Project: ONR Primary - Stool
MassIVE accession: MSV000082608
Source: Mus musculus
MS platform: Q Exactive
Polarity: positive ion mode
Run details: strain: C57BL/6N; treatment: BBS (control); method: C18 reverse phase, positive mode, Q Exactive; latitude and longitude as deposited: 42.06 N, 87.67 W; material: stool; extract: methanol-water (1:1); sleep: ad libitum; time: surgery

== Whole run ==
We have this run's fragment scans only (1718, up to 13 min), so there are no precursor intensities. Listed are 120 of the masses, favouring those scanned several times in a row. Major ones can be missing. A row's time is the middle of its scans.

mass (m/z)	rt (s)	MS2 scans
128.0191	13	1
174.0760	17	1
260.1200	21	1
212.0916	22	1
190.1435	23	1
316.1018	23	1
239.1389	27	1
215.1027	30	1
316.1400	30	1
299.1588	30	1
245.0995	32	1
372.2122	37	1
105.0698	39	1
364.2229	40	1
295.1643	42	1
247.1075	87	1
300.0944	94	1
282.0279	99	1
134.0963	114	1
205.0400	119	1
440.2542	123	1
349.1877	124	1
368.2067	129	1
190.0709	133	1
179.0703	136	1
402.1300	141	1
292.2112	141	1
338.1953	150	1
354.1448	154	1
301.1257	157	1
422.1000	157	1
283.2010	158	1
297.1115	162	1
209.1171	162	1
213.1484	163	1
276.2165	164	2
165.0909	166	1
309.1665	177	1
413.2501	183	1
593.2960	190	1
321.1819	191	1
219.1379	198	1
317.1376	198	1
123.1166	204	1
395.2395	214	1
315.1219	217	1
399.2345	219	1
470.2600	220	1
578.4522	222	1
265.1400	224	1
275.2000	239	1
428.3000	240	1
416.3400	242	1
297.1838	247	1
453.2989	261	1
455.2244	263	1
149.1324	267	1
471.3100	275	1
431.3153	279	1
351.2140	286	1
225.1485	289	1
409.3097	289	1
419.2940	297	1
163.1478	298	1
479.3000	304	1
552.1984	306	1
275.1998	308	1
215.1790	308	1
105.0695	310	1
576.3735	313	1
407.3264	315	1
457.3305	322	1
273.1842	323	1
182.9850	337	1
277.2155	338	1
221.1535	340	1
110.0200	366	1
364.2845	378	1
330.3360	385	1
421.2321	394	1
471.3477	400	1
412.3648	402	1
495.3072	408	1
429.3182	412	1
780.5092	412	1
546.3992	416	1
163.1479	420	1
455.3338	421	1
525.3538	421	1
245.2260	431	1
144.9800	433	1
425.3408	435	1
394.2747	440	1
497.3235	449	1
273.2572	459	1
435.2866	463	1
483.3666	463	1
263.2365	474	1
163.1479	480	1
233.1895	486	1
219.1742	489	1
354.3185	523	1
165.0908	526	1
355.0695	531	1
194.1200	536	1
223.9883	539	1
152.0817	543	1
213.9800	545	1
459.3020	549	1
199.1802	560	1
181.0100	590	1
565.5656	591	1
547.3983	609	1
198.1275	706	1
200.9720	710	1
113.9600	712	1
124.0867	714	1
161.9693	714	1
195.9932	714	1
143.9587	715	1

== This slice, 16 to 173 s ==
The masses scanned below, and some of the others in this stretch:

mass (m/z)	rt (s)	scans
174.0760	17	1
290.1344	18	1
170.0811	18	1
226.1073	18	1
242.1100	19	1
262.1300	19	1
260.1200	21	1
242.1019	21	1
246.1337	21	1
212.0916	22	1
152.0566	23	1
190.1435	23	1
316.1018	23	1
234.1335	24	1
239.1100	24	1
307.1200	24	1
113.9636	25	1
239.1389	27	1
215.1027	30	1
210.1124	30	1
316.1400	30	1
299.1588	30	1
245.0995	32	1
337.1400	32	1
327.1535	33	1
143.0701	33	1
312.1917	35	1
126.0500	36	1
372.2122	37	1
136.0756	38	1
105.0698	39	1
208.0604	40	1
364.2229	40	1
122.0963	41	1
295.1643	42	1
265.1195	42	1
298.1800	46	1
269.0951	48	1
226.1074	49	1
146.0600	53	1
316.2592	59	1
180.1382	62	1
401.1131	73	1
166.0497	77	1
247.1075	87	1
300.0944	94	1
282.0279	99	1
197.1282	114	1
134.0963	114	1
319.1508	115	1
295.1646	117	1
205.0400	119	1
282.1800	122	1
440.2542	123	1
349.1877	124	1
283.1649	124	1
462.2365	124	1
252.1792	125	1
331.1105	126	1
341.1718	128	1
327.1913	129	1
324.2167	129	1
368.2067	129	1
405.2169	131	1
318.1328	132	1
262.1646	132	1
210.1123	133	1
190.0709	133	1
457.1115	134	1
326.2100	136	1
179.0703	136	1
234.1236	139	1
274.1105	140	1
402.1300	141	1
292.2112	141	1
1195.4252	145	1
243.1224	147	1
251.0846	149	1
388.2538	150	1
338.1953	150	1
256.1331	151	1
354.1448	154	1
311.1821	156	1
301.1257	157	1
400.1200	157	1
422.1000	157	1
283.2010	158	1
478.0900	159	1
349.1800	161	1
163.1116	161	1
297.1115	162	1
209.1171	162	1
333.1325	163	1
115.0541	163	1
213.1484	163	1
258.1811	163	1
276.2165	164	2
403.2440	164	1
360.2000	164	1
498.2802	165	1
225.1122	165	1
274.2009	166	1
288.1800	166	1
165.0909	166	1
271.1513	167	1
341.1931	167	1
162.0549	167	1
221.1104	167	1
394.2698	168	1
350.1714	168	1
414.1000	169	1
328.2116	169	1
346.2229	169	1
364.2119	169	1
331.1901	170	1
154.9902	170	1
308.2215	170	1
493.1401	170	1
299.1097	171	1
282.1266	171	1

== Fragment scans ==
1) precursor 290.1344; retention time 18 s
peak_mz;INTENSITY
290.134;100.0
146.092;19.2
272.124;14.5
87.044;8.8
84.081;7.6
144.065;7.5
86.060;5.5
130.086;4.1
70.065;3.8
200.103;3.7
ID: Ion formula C11H20N3O6+; adduct and structure open.
Peaks: 70.065: C4H8N+ | 84.081: C5H10N+ | 86.060: C4H8NO+ | 87.044: C4H7O2+ | 130.086: C6H12NO2+ | 144.065: C6H10NO3+ | 146.092: C5H12N3O2+ | 200.103: C8H14N3O3+ | 272.124: C11H18N3O5+ | 290.134: C11H20N3O6+ (precursor)

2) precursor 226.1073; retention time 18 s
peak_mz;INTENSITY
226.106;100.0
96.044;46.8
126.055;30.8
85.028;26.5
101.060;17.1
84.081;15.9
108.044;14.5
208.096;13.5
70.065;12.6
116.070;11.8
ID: Ion formula C11H16NO4+; adduct and structure open.
Peaks: 70.065: C4H8N+ | 84.081: C5H10N+ | 85.028: C4H5O2+ | 96.044: C5H6NO+ | 101.060: C5H9O2+ | 108.044: C6H6NO+ | 116.070: C5H10NO2+ | 126.055: C6H8NO2+ | 226.106: C11H16NO4+ (precursor)

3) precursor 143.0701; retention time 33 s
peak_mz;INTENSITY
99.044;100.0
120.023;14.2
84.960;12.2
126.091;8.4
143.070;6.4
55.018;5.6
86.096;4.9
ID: Ion formula C7H11O3+; adduct and structure open. May be an in-source fragment.
Peaks: 55.018: C3H3O+ | 99.044: C5H7O2+ | 143.070: C7H11O3+ (precursor)

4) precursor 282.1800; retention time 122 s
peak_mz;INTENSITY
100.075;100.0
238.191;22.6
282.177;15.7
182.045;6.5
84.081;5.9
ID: Ion formula C14H24N3O3+; adduct and structure open.
Peaks: 84.081: C5H10N+ | 100.075: C5H10NO+ | 238.191: C13H24N3O+

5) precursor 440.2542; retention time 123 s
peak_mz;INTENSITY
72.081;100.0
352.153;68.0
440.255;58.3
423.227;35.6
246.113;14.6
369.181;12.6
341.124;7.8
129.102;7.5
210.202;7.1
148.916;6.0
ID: Best formula C25H33N3O4 as [M+H]+; not identified further.
Peaks: 72.081: C4H10N+ | 129.102: C6H13N2O+ | 246.113: C14H16NO3+ | 352.153: C21H22NO4+ | 369.181: C21H25N2O4+ | 423.227: C25H31N2O4+ | 440.255: C25H34N3O4+ (precursor)

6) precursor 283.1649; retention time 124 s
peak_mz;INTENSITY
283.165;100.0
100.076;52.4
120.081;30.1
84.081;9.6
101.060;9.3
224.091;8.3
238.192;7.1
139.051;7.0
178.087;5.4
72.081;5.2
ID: Ion formula C14H23N2O4+; adduct and structure open. Another ion of the same compound would help confirm this.
Peaks: 72.081: C4H10N+ | 84.081: C5H10N+ | 100.076: C5H10NO+ | 101.060: C5H9O2+ | 120.081: C8H10N+ | 139.051: C6H7N2O2+ | 178.087: C10H12NO2+ | 224.091: C11H14NO4+ | 283.165: C14H23N2O4+ (precursor)

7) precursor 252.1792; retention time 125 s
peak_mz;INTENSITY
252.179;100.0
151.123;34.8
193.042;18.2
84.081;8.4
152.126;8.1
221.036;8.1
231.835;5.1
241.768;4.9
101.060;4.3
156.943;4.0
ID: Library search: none. Formula: undetermined. Low-mass fragments fit 84.081 C5H10N+. Often a marker: 84.081 (lysine or pipecolate immonium); isomers are possible.

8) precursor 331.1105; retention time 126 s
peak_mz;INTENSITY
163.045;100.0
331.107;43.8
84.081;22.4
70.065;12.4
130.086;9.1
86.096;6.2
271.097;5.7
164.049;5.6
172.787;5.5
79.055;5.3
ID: Best formula C17H18N2O3S as [M+H]+; not identified further.
Peaks: 70.065: C4H8N+ | 79.055: C6H7+ | 84.081: C5H10N+ | 86.096: C5H12N+ | 130.086: C6H12NO2+ | 163.045: C9H9NS+• | 331.107: C17H19N2O3S+ (precursor)

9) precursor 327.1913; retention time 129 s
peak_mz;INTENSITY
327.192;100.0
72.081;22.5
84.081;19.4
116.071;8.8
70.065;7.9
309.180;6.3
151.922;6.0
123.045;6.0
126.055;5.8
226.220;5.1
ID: Tentative composition C16H27N2O5+.
Peaks: 70.065: C4H8N+ | 72.081: C4H10N+ | 84.081: C5H10N+ | 116.071: C5H10NO2+ | 123.045: C7H7O2+ | 126.055: C6H8NO2+ | 309.180: C16H25N2O4+ | 327.192: C16H27N2O5+ (precursor)

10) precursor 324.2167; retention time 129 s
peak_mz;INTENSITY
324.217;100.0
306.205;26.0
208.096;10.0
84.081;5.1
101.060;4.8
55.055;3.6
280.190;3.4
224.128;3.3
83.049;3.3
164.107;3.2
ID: Ion formula C18H30NO4+; adduct and structure open.
Peaks: 55.055: C4H7+ | 83.049: C5H7O+ | 84.081: C5H10N+ | 101.060: C5H9O2+ | 164.107: C10H14NO+ | 208.096: C11H14NO3+ | 224.128: C12H18NO3+ | 280.190: C16H26NO3+ | 306.205: C18H28NO3+ | 324.217: C18H30NO4+ (precursor)

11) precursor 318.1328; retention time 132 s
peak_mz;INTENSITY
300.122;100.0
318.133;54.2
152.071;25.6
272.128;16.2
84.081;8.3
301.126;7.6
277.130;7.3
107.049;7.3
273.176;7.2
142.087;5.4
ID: C17H20NO5+; most likely C17H19NO5 as [M+H]+. No structure assigned.
Peaks: 84.081: C5H10N+ | 107.049: C7H7O+ | 142.087: C7H12NO2+ | 152.071: C8H10NO2+ | 272.128: C16H18NO3+ | 300.122: C17H18NO4+ | 318.133: C17H20NO5+ (precursor)

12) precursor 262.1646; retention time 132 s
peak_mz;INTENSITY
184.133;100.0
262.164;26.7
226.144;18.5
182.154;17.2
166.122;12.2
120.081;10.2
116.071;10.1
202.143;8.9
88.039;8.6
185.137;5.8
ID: Ion formula C12H24NO5+; adduct and structure open.
Peaks: 88.039: C3H6NO2+ | 116.071: C5H10NO2+ | 120.081: C8H10N+ | 166.122: C10H16NO+ | 182.154: C11H20NO+ | 184.133: C10H18NO2+ | 202.143: C10H20NO3+ | 226.144: C12H20NO3+ | 262.164: C12H24NO5+ (precursor)

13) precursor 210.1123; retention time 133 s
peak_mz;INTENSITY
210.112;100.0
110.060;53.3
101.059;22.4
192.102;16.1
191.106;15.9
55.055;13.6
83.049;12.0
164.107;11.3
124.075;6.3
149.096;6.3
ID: Ion formula C11H16NO3+; adduct and structure open.
Peaks: 55.055: C4H7+ | 83.049: C5H7O+ | 101.059: C5H9O2+ | 110.060: C6H8NO+ | 124.075: C7H10NO+ | 149.096: C10H13O+ | 164.107: C10H14NO+ | 192.102: C11H14NO2+ | 210.112: C11H16NO3+ (precursor)

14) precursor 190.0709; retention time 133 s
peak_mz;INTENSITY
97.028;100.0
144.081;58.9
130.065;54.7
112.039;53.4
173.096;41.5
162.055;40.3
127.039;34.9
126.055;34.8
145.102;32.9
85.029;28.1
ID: Ion formula C7H12NO5+; adduct and structure open.
Peaks: 85.029: C4H5O2+ | 97.028: C5H5O2+ | 112.039: C5H6NO2+ | 126.055: C6H8NO2+ | 127.039: C6H7O3+
Chance of each structure for C7H13NO6 [M+H-H2O]+: 3,4,6-trihydroxy-5-methoxyoxane-2-carboxamide, COC1C(O)OC(C(N)=O)C(O)C1O 0.09 | 4,5,6-trihydroxy-3-methoxyoxane-2-carboxamide, COC1C(C(N)=O)OC(O)C(O)C1O (in silico) 0.03 | other 0.88

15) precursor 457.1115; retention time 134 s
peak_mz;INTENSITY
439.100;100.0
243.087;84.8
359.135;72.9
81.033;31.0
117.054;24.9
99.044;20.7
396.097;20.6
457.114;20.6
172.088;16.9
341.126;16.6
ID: Level 2: flavin mononucleotide | C17H21N4O9P | [M+H]+ | Cc1cc2nc3c(=O)[nH]c(=O)nc-3n(CC(O)C(O)C(O)COP(=O)(O)O)c2cc1C.
Peaks: 81.033: C5H5O+ | 99.044: C5H7O2+ | 117.054: C5H9O3+ | 243.087: C12H11N4O2+ | 341.126: C15H22N2O5P+ | 359.135: C17H19N4O5+ | 439.100: C17H20N4O8P+ | 457.114: C17H22N4O9P+ (precursor)

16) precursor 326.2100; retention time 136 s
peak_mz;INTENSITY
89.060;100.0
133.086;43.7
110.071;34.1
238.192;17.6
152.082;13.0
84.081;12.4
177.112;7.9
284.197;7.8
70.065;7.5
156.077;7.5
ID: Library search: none. Tentative formulas, best first: C13H32N3O4S+, score 0.69. Top candidate: [M+H]+ of C13H31N3O4S. Assuming C13H32N3O4S+: assigned ions: 238.192 C13H24N3O+, 177.112 C8H17O4+, 156.077 C6H10N3O2+, 152.082 C7H10N3O+, 133.086 C6H13O3+, 110.071 C5H8N3+, 89.060 C4H9O2+, 84.081 C5H10N+, 70.065 C4H8N+.

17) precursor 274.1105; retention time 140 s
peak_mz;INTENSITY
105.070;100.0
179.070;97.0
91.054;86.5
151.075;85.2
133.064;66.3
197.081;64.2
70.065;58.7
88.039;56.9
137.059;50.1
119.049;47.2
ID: Tentative composition C12H20NO4S+.
Peaks: 91.054: C7H7+ | 105.070: C8H9+ | 119.049: C8H7O+ | 133.064: C9H9O+ | 137.059: C8H9O2+ | 151.075: C9H11O2+ | 179.070: C10H11O3+ | 197.081: C10H13O4+

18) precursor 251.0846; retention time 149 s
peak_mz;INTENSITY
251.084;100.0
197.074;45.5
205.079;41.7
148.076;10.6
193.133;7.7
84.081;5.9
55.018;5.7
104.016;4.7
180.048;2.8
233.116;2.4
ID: C12H15N2O2S+; most likely C12H14N2O2S as [M+H]+. No structure assigned.
Peaks: 55.018: C3H3O+ | 84.081: C5H10N+ | 104.016: C3H6NOS+ | 148.076: C9H10NO+ | 180.048: C9H10NOS+ | 197.074: C9H13N2OS+ | 205.079: C11H13N2S+ | 251.084: C12H15N2O2S+ (precursor)

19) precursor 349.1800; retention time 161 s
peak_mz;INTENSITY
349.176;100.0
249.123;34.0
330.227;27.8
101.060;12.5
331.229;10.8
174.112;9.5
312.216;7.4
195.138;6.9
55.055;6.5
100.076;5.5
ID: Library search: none. Formula: undetermined. Low-mass fragments fit 174.112 C8H16NO3+, 101.060 C5H9O2+, 100.076 C5H10NO+, 55.055 C4H7+.

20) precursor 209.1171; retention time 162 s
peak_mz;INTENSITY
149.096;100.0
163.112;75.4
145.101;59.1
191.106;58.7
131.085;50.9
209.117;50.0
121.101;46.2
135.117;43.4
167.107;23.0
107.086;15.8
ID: [M+H-H2O]+ of C12H18O4; a weak lead is 12-hydroxyjasmonic acid, O=C(O)CC1CCC(=O)C1CC=CCCO or something close to it.
Peaks: 107.086: C8H11+ | 121.101: C9H13+ | 131.085: C10H11+ | 135.117: C10H15+ | 145.101: C11H13+ | 149.096: C10H13O+ | 163.112: C11H15O+ | 167.107: C10H15O2+ | 191.106: C12H15O2+ | 209.117: C12H17O3+ (precursor)
Chance of each structure for C12H18O4 [M+H-H2O]+: 12-hydroxyjasmonic acid, O=C(O)CC1CCC(=O)C1CC=CCCO 0.22 | 4'-hydroxyjasmonic acid, CC(O)C=CCC1C(=O)CCC1CC(=O)O 0.06 | other 0.72

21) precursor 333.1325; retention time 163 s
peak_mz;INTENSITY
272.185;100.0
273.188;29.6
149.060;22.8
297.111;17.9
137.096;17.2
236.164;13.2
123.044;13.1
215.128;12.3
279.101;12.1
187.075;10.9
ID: C18H21O6+; most likely C18H20O6 as [M+H]+. No structure assigned.

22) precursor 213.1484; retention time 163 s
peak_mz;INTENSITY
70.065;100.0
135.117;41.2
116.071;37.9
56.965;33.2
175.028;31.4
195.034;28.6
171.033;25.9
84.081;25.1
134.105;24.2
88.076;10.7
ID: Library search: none. Formula: undetermined. Low-mass fragments fit 135.117 C10H15+.

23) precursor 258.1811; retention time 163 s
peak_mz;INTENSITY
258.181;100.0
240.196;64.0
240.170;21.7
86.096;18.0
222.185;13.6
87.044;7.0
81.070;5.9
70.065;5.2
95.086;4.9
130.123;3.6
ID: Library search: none. Formula: undetermined. Precursor loses H2O to 240.170. Low-mass fragments fit 130.123 C7H16NO+, 95.086 C7H11+, 87.044 C4H7O2+, 86.096 C5H12N+, 81.070 C6H9+, 70.065 C4H8N+. Often a marker: 86.096 (leucine or isoleucine immonium); isomers are possible.

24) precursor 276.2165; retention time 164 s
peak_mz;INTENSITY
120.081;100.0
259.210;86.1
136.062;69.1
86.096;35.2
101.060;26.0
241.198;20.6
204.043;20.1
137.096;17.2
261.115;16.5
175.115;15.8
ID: Ion formula C14H30NO4+; adduct and structure open. A better scan would help confirm this.

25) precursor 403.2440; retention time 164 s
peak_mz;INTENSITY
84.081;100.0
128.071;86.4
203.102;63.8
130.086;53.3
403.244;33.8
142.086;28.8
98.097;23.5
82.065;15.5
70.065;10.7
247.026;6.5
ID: Level 4: C19H34N2O7 | [M+H]+.
Peaks: 70.065: C4H8N+ | 82.065: C5H8N+ | 84.081: C5H10N+ | 98.097: C6H12N+ | 128.071: C6H10NO2+ | 130.086: C6H12NO2+ | 142.086: C7H12NO2+ | 203.102: C8H15N2O4+ | 403.244: C19H35N2O7+ (precursor)

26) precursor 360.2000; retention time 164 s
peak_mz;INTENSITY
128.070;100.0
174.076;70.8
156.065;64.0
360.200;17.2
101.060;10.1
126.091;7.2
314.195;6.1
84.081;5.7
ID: C17H30NO7+; most likely C17H29NO7 as [M+H]+. No structure assigned.
Peaks: 84.081: C5H10N+ | 101.060: C5H9O2+ | 126.091: C7H12NO+ | 128.070: C6H10NO2+ | 156.065: C7H10NO3+ | 174.076: C7H12NO4+ | 314.195: C16H28NO5+ | 360.200: C17H30NO7+ (precursor)

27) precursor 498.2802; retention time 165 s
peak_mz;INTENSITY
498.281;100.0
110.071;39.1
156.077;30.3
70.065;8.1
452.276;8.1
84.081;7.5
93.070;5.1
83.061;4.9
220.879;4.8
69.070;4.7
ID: Tentative composition C24H40N3O8+. Class: Carboxylic acids and derivatives. A better scan would help confirm this.
Peaks: 69.070: C5H9+ | 70.065: C4H8N+ | 83.061: C4H7N2+ | 84.081: C5H10N+ | 93.070: C7H9+ | 110.071: C5H8N3+ | 156.077: C6H10N3O2+ | 452.276: C23H38N3O6+ | 498.281: C24H40N3O8+ (precursor)

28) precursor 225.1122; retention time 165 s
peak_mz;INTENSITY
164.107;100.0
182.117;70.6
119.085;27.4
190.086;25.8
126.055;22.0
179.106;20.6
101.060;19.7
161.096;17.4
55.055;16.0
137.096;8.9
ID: Ion formula C12H17O4+; adduct and structure open. A better scan would help confirm this. Some main peaks are unassigned, so the spectrum may be mixed.

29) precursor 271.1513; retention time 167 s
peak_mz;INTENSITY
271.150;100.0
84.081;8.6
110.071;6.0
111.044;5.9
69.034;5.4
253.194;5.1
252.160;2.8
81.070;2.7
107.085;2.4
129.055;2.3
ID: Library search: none. Formula: undetermined. Low-mass fragments fit 110.071 C5H8N3+, 107.085 C8H11+, 84.081 C5H10N+, 81.070 C6H9+, 69.034 C4H5O+. Often a marker: 110.071 (histidine immonium), 84.081 (lysine or pipecolate immonium); isomers are possible.

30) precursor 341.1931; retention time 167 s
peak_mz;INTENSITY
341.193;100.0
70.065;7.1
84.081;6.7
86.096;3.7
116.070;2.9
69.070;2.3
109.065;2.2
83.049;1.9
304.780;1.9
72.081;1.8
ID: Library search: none. Formula: undetermined. Low-mass fragments fit 116.070 C5H10NO2+, 109.065 C7H9O+, 86.096 C5H12N+, 84.081 C5H10N+, 83.049 C5H7O+, 72.081 C4H10N+, 70.065 C4H8N+, 69.070 C5H9+. Often a marker: 86.096 (leucine or isoleucine immonium), 84.081 (lysine or pipecolate immonium), 70.065 (proline immonium); isomers are possible.

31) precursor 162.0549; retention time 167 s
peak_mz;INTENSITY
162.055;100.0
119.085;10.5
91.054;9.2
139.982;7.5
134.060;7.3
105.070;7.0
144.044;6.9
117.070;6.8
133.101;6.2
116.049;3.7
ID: Tentative composition C9H8NO2+. A better scan would help confirm this.

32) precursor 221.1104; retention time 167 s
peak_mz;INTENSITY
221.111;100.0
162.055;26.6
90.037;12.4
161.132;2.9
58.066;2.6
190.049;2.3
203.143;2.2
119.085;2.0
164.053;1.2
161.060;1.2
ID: Ion formula C12H17N2S+; adduct and structure open.

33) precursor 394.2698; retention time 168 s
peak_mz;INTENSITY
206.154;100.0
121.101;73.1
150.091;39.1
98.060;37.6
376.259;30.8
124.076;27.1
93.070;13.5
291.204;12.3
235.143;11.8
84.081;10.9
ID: Tentative composition C21H36N3O4+.
Peaks: 84.081: C5H10N+ | 93.070: C7H9+ | 98.060: C5H8NO+ | 121.101: C9H13+ | 124.076: C7H10NO+ | 150.091: C9H12NO+ | 206.154: C13H20NO+ | 376.259: C21H34N3O3+

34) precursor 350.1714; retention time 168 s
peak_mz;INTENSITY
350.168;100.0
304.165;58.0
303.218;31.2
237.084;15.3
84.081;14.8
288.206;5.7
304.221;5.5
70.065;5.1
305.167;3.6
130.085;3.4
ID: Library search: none. Formula: undetermined. Precursor loses CH2O2 to 304.165. Low-mass fragments fit 84.081 C5H10N+, 70.065 C4H8N+. Often a marker: 84.081 (lysine or pipecolate immonium); isomers are possible.

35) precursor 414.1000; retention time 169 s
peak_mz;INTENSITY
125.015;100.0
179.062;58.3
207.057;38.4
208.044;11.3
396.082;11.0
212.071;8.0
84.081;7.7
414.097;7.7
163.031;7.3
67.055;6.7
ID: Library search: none. Tentative formulas, best first: C24H17ClN3O2+, score 0.36. Low-mass fragments fit 84.081 C5H10N+, 67.055 C5H7+.

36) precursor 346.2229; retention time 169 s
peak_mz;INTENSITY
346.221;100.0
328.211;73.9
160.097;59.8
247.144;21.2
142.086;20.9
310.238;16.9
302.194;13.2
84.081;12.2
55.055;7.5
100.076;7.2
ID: Tentative composition C17H32NO6+. A better scan would help confirm this.
Peaks: 55.055: C4H7+ | 84.081: C5H10N+ | 100.076: C5H10NO+ | 142.086: C7H12NO2+ | 160.097: C7H14NO3+ | 328.211: C17H30NO5+ | 346.221: C17H32NO6+ (precursor)

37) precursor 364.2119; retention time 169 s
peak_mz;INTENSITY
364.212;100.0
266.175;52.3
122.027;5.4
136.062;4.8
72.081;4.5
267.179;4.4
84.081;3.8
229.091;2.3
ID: Precursor ion composition C20H30NO5+; no structure assigned.
Peaks: 72.081: C4H10N+ | 84.081: C5H10N+ | 266.175: C15H24NO3+ | 364.212: C20H30NO5+ (precursor)

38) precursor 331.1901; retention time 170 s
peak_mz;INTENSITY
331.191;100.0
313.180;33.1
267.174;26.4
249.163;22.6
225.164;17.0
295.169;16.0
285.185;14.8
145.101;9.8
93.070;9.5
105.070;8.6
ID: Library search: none. Formula: undetermined. Precursor loses H2O to 313.180, 2 H2O to 295.169, CH2O2 to 285.185, CH2O2 + H2O to 267.174. Low-mass fragments fit 145.101 C11H13+, 105.070 C8H9+, 93.070 C7H9+.

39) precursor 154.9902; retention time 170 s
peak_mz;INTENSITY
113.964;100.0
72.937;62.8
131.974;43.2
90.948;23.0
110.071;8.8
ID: Reads as inorganic or metal-containing ion.

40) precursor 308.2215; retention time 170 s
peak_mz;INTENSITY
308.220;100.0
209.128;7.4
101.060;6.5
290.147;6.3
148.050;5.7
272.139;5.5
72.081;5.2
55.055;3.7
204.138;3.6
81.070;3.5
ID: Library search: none. Formula: undetermined. Low-mass fragments fit 101.060 C5H9O2+, 81.070 C6H9+, 72.081 C4H10N+, 55.055 C4H7+.

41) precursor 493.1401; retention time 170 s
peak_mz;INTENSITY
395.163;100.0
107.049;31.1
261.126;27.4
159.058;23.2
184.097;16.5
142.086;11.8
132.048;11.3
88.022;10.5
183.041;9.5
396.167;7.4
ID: C19H30N2O9PS+; most likely C19H29N2O9PS as [M+H]+. No structure assigned.
Peaks: 88.022: C3H6NS+ | 107.049: C7H7O+ | 132.048: C5H10NOS+ | 142.086: C7H12NO2+ | 159.058: C6H11N2OS+ | 183.041: C5H12O5P+ | 184.097: C9H14NO3+ | 261.126: C11H21N2O3S+ | 395.163: C19H27N2O5S+
Chance of each structure for C19H29N2O9PS [M+H]+: CC(C)(COP(=O)(O)O)C(O)C(=O)NCCC(=O)NCCSC(=O)Cc1ccc(O)cc1 (in silico) 0.19 | other 0.81

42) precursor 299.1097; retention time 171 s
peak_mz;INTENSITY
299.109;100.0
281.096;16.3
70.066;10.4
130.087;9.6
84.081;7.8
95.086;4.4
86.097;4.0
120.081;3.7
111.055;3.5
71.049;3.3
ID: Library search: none. Formula: undetermined. Low-mass fragments fit 120.081 C8H10N+, 111.055 C5H7N2O+, 95.086 C7H11+, 86.097 C5H12N+, 84.081 C5H10N+, 71.049 C4H7O+, 70.066 C4H8N+. Often a marker: 120.081 (phenylalanine immonium), 86.097 (leucine or isoleucine immonium), 84.081 (lysine or pipecolate immonium); isomers are possible.

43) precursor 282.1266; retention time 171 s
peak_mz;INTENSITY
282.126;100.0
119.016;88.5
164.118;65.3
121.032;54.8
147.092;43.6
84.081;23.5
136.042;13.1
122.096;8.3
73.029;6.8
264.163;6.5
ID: Formula only (level 4): C13H19N3O2S, [M+H]+.
Peaks: 73.029: C3H5O2+ | 84.081: C5H10N+ | 119.016: C4H7O2S+ | 121.032: C4H9O2S+ | 122.096: C8H12N+ | 136.042: C4H10NO2S+ | 147.092: C9H11N2+ | 164.118: C9H14N3+ | 282.126: C13H20N3O2S+ (precursor)

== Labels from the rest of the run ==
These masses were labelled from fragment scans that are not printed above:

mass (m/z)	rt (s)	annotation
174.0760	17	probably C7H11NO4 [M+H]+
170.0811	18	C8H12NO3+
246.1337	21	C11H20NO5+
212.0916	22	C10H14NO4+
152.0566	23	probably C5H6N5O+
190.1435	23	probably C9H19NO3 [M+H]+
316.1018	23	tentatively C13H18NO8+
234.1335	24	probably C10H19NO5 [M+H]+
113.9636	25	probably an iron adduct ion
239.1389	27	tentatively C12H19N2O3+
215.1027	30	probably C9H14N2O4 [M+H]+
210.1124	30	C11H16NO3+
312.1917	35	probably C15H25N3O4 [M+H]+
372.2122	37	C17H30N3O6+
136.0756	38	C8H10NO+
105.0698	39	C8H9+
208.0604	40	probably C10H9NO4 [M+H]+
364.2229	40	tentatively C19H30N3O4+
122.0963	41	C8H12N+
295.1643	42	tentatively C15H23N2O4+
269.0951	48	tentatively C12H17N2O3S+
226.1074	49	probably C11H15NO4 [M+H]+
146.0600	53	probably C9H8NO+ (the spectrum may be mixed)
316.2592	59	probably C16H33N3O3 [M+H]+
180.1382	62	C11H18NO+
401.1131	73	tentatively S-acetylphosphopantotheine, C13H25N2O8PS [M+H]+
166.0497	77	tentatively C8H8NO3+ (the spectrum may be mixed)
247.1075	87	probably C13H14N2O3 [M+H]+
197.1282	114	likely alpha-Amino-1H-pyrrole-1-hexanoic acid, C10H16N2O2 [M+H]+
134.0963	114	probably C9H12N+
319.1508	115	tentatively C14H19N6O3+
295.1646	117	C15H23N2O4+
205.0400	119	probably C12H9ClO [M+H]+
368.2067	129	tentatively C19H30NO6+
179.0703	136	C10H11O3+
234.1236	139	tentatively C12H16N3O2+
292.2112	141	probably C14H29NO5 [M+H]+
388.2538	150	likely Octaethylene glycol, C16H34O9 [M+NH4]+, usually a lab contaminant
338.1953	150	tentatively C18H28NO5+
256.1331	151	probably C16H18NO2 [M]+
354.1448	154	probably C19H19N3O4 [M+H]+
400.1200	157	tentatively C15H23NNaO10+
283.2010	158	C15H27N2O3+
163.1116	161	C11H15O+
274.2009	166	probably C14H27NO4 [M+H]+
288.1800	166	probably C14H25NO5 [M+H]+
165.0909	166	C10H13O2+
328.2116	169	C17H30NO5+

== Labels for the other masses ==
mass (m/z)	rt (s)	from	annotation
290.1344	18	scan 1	C11H20N3O6+
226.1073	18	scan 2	C11H16NO4+
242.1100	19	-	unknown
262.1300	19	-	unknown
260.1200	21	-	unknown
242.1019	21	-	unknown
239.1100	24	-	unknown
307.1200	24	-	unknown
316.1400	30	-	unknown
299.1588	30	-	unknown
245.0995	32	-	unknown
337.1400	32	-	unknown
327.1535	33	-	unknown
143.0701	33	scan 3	C7H11O3+
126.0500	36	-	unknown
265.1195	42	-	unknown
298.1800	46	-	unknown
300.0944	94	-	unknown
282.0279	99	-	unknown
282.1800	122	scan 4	C14H24N3O3+
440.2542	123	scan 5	probably C25H33N3O4 [M+H]+
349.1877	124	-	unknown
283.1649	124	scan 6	probably C14H23N2O4+
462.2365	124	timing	probably [M+Na]+ of the molecule that gives 440.2542 (C25H33N3O4)
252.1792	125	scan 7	unknown
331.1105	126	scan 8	probably C17H18N2O3S [M+H]+
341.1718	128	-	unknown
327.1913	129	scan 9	tentatively C16H27N2O5+
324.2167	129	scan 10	C18H30NO4+
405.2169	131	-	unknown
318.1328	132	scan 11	probably C17H19NO5 [M+H]+
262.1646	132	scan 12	C12H24NO5+
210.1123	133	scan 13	C11H16NO3+
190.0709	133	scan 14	C7H12NO5+
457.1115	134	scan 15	putatively flavin mononucleotide, C17H21N4O9P [M+H]+
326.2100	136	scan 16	unknown
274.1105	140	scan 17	tentatively C12H20NO4S+
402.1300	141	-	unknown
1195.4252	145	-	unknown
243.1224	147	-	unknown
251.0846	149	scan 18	probably C12H14N2O2S [M+H]+
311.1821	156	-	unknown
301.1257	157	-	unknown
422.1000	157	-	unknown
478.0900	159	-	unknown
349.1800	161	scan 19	unknown
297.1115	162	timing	probably [M+H-2H2O]+ of the molecule that gives 333.1325 (C18H20O6)
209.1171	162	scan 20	tentatively 12-hydroxyjasmonic acid or an isomer, C12H18O4 [M+H-H2O]+
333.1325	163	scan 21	probably C18H20O6 [M+H]+
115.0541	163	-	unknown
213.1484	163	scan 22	unknown
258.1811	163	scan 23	unknown
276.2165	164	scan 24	probably C14H30NO4+
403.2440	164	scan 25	probably C19H34N2O7 [M+H]+
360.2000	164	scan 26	probably C17H29NO7 [M+H]+
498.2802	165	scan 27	tentatively C24H40N3O8+
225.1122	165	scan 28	probably C12H17O4+ (the spectrum may be mixed)
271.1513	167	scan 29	unknown
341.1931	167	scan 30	unknown
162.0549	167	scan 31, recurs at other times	tentatively C9H8NO2+ (perhaps background, or a peak's tail)
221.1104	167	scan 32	probably C12H17N2S+
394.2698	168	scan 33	tentatively C21H36N3O4+
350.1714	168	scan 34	unknown
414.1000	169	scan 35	unknown
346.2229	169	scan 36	tentatively C17H32NO6+
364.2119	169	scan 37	C20H30NO5+
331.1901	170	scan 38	unknown
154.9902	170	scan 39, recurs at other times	probably an inorganic or metal-containing ion (perhaps background, or a peak's tail)
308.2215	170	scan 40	unknown
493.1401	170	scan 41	probably C19H29N2O9PS [M+H]+
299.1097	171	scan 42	unknown
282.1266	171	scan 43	probably C13H19N3O2S [M+H]+

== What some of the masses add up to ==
- At 123 s, 2 masses probably come from one molecule, C25H33N3O4: 440.2542 [M+H]+ and 462.2365 [M+Na]+.
- At 163 s, 2 masses probably come from one molecule, C18H20O6: 333.1325 [M+H]+ and 297.1115 [M+H-2H2O]+.